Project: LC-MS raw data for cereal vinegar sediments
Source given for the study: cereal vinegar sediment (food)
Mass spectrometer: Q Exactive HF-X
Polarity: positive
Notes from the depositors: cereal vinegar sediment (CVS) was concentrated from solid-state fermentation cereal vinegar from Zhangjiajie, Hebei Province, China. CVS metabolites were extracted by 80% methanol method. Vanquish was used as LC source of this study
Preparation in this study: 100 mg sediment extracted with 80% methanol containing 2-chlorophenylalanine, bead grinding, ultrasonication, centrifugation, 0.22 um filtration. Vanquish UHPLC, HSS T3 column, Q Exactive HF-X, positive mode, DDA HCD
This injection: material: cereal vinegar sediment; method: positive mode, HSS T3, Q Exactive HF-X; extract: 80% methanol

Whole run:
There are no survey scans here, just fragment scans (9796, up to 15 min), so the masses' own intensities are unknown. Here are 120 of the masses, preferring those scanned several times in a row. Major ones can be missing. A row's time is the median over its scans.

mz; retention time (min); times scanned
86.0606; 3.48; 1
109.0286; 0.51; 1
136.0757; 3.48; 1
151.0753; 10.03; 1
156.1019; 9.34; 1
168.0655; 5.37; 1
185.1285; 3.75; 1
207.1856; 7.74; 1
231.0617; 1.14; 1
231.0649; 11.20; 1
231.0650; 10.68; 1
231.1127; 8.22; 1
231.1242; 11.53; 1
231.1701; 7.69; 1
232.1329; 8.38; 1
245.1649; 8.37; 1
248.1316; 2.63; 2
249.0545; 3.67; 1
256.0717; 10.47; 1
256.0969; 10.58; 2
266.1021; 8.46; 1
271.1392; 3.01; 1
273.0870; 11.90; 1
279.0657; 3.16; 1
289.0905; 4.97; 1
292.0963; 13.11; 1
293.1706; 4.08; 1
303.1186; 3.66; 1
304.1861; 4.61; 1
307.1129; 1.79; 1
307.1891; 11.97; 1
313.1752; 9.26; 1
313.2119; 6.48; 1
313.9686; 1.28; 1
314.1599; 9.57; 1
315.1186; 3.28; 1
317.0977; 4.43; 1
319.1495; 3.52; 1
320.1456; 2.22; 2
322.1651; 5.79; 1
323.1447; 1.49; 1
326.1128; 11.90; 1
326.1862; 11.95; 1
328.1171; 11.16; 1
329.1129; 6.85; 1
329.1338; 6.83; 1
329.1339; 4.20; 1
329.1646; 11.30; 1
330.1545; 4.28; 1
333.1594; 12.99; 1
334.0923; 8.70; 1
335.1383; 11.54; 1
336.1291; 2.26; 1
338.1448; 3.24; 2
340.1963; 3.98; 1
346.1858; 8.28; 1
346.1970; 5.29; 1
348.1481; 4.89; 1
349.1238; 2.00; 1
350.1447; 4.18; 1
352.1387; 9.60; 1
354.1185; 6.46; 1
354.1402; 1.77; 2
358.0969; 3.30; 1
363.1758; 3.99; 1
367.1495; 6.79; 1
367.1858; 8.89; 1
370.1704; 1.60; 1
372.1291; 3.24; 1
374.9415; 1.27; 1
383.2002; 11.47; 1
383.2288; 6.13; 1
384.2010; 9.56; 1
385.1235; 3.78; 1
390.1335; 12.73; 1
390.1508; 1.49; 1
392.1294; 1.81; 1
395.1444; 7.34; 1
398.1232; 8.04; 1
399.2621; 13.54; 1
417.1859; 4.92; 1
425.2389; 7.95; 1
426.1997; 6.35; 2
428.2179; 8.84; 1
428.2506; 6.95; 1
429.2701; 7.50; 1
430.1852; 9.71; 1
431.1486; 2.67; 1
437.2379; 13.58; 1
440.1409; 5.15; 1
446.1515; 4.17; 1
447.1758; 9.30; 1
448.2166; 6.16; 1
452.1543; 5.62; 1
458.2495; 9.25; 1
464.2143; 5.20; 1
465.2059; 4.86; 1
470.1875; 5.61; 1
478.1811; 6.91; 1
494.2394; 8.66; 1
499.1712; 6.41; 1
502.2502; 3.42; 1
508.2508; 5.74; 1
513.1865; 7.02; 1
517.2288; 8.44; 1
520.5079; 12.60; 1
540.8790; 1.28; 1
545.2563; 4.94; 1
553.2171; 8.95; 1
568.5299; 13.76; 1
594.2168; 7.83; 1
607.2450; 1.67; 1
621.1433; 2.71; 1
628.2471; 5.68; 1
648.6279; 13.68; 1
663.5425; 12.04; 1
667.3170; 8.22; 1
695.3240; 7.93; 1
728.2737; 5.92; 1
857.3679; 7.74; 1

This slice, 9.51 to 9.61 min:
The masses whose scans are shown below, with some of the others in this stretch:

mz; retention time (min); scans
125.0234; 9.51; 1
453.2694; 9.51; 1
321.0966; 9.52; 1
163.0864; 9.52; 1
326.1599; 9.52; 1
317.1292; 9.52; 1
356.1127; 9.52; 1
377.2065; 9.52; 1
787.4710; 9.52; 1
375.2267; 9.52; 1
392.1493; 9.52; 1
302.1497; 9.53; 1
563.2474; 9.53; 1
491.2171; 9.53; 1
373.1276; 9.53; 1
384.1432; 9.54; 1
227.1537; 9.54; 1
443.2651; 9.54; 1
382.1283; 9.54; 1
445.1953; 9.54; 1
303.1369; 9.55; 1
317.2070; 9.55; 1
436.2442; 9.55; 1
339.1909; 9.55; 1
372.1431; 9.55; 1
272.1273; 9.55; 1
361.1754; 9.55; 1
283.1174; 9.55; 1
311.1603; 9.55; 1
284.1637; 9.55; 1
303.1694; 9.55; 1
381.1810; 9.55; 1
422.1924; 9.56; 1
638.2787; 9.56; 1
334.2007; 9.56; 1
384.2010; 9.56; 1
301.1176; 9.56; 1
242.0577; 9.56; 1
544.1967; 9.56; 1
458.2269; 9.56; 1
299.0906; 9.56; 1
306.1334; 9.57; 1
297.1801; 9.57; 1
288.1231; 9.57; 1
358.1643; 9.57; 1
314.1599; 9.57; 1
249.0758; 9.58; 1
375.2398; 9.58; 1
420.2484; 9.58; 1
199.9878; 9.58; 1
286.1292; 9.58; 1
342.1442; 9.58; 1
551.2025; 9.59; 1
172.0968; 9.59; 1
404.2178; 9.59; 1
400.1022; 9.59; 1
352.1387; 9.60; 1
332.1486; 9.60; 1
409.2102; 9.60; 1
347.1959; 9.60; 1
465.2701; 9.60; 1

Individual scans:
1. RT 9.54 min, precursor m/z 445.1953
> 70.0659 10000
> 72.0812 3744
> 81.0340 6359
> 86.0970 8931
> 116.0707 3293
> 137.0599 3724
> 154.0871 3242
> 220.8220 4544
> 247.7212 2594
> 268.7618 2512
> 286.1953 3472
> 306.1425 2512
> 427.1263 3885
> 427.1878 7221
Precursor loses H2O to 427.1878. Small ions: 116.0707 C5H10NO2+, 86.0970 C5H12N+, 81.0340 C5H5O+, 72.0812 C4H10N+, 70.0659 C4H8N+. Formula: undetermined. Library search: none.

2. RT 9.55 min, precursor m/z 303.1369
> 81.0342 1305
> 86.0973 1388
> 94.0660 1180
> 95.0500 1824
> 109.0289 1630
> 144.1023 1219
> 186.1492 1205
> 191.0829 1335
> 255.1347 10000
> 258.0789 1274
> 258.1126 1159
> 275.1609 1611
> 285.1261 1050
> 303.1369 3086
Precursor ion composition C13H23N2O4S+; no structure assigned.

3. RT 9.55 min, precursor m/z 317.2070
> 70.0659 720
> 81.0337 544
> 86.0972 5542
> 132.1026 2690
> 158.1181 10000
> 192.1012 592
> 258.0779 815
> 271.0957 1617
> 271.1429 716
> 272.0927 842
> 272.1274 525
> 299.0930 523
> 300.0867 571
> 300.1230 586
Likely formula C15H28N2O5 ([M+H]+, ion C15H29N2O5+). (p = 0.99) Likely class: Carboxylic acids and derivatives.

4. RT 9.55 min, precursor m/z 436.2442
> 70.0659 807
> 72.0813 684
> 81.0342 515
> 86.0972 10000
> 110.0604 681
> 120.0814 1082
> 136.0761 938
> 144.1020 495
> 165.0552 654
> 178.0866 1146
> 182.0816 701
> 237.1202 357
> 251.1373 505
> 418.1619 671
Composition C22H34N3O6+; not identified further. This ion alone may not settle the call. (p = 0.92)

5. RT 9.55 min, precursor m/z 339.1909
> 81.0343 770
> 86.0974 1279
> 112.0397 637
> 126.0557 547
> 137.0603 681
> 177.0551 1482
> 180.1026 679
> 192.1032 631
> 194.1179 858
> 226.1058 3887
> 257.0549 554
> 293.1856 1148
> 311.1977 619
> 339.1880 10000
Precursor loses CO to 311.1977. Small ions: 126.0557 C6H8NO2+, 112.0397 C5H6NO2+, 86.0974 C5H12N+, 81.0343 C5H5O+. Formula: undetermined. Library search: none.

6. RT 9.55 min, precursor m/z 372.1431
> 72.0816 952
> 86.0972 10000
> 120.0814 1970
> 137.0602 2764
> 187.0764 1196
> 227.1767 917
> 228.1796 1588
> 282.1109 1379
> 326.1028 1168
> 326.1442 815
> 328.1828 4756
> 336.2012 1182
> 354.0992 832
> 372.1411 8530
Precursor loses C2H6O to 326.1028. Small ions: 120.0814 C8H10N+, 86.0972 C5H12N+, 72.0816 C4H10N+. Formula: undetermined. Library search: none.

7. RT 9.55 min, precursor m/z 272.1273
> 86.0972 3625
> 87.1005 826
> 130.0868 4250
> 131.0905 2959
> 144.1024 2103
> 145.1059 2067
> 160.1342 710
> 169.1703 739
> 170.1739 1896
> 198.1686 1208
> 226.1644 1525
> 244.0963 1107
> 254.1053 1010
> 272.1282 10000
Precursor loses C2H4 to 244.0963. Small ions: 160.1342 C8H18NO2+, 144.1024 C7H14NO2+, 130.0868 C6H12NO2+, 86.0972 C5H12N+. Formula: undetermined. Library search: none.

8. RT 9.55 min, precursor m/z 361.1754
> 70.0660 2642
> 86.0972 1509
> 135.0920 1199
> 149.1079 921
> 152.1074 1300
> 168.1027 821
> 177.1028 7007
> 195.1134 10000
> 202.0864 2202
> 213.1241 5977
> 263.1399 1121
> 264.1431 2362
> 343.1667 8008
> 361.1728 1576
Likely formula C19H24N2O5 ([M+H]+, ion C19H25N2O5+). (p = 0.96) Likely class: Carboxylic acids and derivatives.

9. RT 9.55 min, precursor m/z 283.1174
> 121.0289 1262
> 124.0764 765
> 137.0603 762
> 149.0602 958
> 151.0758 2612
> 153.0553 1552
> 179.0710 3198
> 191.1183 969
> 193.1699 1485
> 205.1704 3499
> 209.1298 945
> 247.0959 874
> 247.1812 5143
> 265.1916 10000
Precursor loses C5H8O4 to 151.0758. Small ions: 153.0553 C8H9O3+, 124.0764 C7H10NO+. Formula: undetermined. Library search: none.

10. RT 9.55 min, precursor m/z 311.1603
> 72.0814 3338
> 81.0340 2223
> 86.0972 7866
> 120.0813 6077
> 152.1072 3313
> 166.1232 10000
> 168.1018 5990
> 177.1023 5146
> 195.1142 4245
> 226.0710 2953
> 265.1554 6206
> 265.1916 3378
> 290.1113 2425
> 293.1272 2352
Precursor loses CH2O2 to 265.1554. Ion formula probably C15H23N2O5+. (p = 0.57) Likely class: Carboxylic acids and derivatives.

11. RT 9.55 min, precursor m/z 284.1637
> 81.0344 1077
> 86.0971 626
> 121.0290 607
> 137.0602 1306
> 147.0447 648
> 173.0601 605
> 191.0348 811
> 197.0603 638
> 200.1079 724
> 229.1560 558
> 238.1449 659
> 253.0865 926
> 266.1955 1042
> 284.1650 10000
Small ions: 86.0971 C5H12N+, 81.0344 C5H5O+. Formula: undetermined. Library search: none.

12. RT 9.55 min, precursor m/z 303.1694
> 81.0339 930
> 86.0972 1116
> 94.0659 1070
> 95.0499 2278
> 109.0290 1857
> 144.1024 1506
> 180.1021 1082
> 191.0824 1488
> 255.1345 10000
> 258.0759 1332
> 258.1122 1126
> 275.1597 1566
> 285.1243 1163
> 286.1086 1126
Precursor loses C2H7N to 258.1122. Small ions: 144.1024 C7H14NO2+, 109.0290 C6H5O2+, 95.0499 C6H7O+, 94.0659 C6H8N+, 86.0972 C5H12N+. Formula: undetermined. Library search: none.

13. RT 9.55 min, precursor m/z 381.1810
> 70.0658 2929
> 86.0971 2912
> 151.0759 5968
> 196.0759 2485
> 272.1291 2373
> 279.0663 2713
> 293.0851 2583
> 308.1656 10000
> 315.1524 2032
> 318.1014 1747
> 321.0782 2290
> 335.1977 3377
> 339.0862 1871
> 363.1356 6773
Small ions: 86.0971 C5H12N+, 70.0658 C4H8N+. Formula: undetermined. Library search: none.

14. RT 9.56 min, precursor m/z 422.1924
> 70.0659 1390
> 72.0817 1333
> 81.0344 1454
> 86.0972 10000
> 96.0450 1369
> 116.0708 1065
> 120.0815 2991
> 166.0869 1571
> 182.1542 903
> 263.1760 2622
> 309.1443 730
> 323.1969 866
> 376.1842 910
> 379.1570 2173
Small ions: 120.0815 C8H10N+, 96.0450 C5H6NO+, 86.0972 C5H12N+, 81.0344 C5H5O+, 70.0659 C4H8N+. Ranked ion formulas (unconfirmed): C20H28N3O7+, score 0.73. Top candidate: [M+H]+ of C20H27N3O7. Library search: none.

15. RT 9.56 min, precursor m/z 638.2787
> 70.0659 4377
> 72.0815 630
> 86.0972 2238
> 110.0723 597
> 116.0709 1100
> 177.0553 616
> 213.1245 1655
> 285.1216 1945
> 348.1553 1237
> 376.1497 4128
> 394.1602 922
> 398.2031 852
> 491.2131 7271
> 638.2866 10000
Small ions: 116.0709 C5H10NO2+, 86.0972 C5H12N+, 72.0815 C4H10N+, 70.0659 C4H8N+. Formula: undetermined. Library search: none.

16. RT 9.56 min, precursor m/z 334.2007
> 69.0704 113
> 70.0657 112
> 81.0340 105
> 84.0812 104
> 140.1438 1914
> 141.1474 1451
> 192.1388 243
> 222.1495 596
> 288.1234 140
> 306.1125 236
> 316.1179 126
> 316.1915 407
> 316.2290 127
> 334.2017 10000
Precursor loses H2O to 316.1915. Ion formula probably C19H28NO4+. (p = 0.82)

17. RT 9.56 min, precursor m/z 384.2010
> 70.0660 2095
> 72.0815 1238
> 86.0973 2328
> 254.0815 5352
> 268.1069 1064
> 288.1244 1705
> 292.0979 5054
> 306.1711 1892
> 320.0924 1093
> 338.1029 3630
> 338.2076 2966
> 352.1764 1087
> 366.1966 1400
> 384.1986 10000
Precursor loses CH4O to 352.1764. Small ions: 86.0973 C5H12N+, 72.0815 C4H10N+, 70.0660 C4H8N+. Formula: undetermined. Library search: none.

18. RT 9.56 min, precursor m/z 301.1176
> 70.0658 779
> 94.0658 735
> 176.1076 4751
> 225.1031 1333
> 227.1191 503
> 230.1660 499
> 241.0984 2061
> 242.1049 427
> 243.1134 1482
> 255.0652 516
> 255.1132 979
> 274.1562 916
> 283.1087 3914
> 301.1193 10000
Ion formula probably C16H17N2O4+. (p = 0.72)

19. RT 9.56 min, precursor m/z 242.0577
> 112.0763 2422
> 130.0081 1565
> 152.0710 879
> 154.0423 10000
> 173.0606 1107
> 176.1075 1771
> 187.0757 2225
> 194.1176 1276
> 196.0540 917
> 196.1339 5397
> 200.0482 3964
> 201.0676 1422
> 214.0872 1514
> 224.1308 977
Precursor loses C2H2O to 200.0482. Small ions: 152.0710 C8H10NO2+, 112.0763 C6H10NO+. Formula: undetermined. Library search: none.

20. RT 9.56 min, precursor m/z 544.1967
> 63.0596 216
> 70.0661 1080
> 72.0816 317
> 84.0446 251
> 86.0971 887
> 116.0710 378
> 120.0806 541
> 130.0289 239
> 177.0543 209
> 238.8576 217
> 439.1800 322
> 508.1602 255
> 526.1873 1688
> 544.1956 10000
Precursor loses H2O to 526.1873. Small ions: 116.0710 C5H10NO2+, 86.0971 C5H12N+, 84.0446 C4H6NO+, 72.0816 C4H10N+, 70.0661 C4H8N+. Formula: undetermined. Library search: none.

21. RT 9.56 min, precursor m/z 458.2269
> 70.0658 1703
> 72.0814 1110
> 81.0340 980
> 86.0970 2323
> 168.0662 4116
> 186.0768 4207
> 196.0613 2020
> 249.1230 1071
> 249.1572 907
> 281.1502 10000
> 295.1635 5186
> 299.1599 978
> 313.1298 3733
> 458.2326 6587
Small ions: 168.0662 C8H10NO3+, 86.0970 C5H12N+, 81.0340 C5H5O+, 72.0814 C4H10N+, 70.0658 C4H8N+. Formula: undetermined. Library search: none.

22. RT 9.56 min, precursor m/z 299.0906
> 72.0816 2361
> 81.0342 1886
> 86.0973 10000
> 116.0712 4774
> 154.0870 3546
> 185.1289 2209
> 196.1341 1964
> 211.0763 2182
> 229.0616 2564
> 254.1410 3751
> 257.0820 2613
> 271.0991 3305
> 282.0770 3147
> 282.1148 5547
Precursor loses C2H2O to 257.0820. Small ions: 154.0870 C8H12NO2+, 116.0712 C5H10NO2+, 86.0973 C5H12N+, 81.0342 C5H5O+, 72.0816 C4H10N+. Formula: undetermined. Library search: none.

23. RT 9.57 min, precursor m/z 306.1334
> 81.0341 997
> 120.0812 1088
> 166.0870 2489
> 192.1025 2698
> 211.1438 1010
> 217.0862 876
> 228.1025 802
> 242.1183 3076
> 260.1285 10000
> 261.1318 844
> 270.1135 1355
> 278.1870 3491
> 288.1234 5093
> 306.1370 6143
Precursor loses H2O to 288.1234, 2 H2O to 270.1135, CH2O2 to 260.1285, CH2O2 + H2O to 242.1183. Small ions: 120.0812 C8H10N+, 81.0341 C5H5O+. Formula: undetermined. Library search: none.

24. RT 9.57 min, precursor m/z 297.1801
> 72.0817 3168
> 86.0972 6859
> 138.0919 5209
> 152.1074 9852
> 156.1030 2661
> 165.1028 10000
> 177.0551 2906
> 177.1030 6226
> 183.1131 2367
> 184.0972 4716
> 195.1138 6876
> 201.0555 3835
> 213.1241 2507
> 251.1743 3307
Ion formula probably C15H25N2O4+. This scan alone may not settle the call. (p = 0.75)

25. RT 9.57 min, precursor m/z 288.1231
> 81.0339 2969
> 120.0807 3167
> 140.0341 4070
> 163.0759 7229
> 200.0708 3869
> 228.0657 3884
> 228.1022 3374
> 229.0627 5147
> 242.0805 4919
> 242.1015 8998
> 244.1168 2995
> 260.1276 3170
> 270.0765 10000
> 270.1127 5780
Precursor loses C2H4O2 to 228.1022. Likely formula C16H17NO4 ([M+H]+, ion C16H18NO4+). (p = 0.85).
Candidates for C16H17NO4 [M+H]+, with the chance of each: Noroxymorphone, O=C1CCC2(O)C3Cc4ccc(O)c5c4C2(CCN3)C1O5: 12% | Hamayne, OC1C=CC23c4cc5c(cc4CN(CC2O)C3C1)OCO5: 7% | other: 81%

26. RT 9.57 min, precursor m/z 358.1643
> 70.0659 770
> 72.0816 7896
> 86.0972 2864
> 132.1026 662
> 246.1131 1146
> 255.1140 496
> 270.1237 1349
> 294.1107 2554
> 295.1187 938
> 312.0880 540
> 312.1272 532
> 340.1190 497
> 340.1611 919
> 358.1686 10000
Ion formula probably C20H24NO5+. (p = 0.90)

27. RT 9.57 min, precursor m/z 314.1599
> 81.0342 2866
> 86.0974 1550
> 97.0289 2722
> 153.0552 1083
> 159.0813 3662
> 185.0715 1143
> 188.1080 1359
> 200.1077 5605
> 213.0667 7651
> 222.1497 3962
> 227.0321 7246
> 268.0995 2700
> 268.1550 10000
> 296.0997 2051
Precursor loses CH2O2 to 268.1550. Ion formula probably C15H24NO6+. This ion alone may not settle the call. (p = 0.67)

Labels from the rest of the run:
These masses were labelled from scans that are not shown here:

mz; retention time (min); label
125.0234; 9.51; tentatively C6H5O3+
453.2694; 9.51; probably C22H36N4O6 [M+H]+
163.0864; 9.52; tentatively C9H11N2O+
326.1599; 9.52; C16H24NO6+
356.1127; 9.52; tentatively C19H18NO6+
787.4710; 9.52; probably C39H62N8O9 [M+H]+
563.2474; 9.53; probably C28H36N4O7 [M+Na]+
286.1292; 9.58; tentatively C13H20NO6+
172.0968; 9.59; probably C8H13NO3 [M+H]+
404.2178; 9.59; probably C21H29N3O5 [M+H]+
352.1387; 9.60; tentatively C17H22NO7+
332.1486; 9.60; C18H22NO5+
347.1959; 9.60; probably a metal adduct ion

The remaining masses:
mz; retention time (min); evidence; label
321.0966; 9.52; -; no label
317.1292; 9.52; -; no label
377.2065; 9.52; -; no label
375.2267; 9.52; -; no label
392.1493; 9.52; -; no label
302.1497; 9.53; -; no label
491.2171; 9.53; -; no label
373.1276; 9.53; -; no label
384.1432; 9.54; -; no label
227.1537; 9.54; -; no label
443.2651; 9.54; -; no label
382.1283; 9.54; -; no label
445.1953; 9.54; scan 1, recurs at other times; no label (perhaps background, or a peak's tail)
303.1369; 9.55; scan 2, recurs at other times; C13H23N2O4S+ (perhaps background, or a peak's tail)
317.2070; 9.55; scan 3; probably C15H28N2O5 [M+H]+
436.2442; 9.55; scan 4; probably C22H34N3O6+
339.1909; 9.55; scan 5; no label
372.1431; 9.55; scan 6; no label
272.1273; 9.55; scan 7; no label
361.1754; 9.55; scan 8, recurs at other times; probably C19H24N2O5 [M+H]+ (perhaps background, or a peak's tail)
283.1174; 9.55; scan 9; no label
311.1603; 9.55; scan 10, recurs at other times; tentatively C15H23N2O5+ (perhaps background, or a peak's tail)
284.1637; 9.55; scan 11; no label
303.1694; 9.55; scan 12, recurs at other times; no label (perhaps background, or a peak's tail)
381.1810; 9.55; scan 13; no label
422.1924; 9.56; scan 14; no label
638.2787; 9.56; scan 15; no label
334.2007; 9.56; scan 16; tentatively C19H28NO4+
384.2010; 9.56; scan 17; no label
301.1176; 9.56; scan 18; tentatively C16H17N2O4+
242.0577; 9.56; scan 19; no label
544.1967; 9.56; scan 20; no label
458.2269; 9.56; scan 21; no label
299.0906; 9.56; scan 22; no label
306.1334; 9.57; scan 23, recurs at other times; no label (perhaps background, or a peak's tail)
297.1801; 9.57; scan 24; tentatively C15H25N2O4+
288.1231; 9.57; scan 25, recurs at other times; probably C16H17NO4 [M+H]+ (perhaps background, or a peak's tail)
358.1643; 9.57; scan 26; tentatively C20H24NO5+
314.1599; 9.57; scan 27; tentatively C15H24NO6+
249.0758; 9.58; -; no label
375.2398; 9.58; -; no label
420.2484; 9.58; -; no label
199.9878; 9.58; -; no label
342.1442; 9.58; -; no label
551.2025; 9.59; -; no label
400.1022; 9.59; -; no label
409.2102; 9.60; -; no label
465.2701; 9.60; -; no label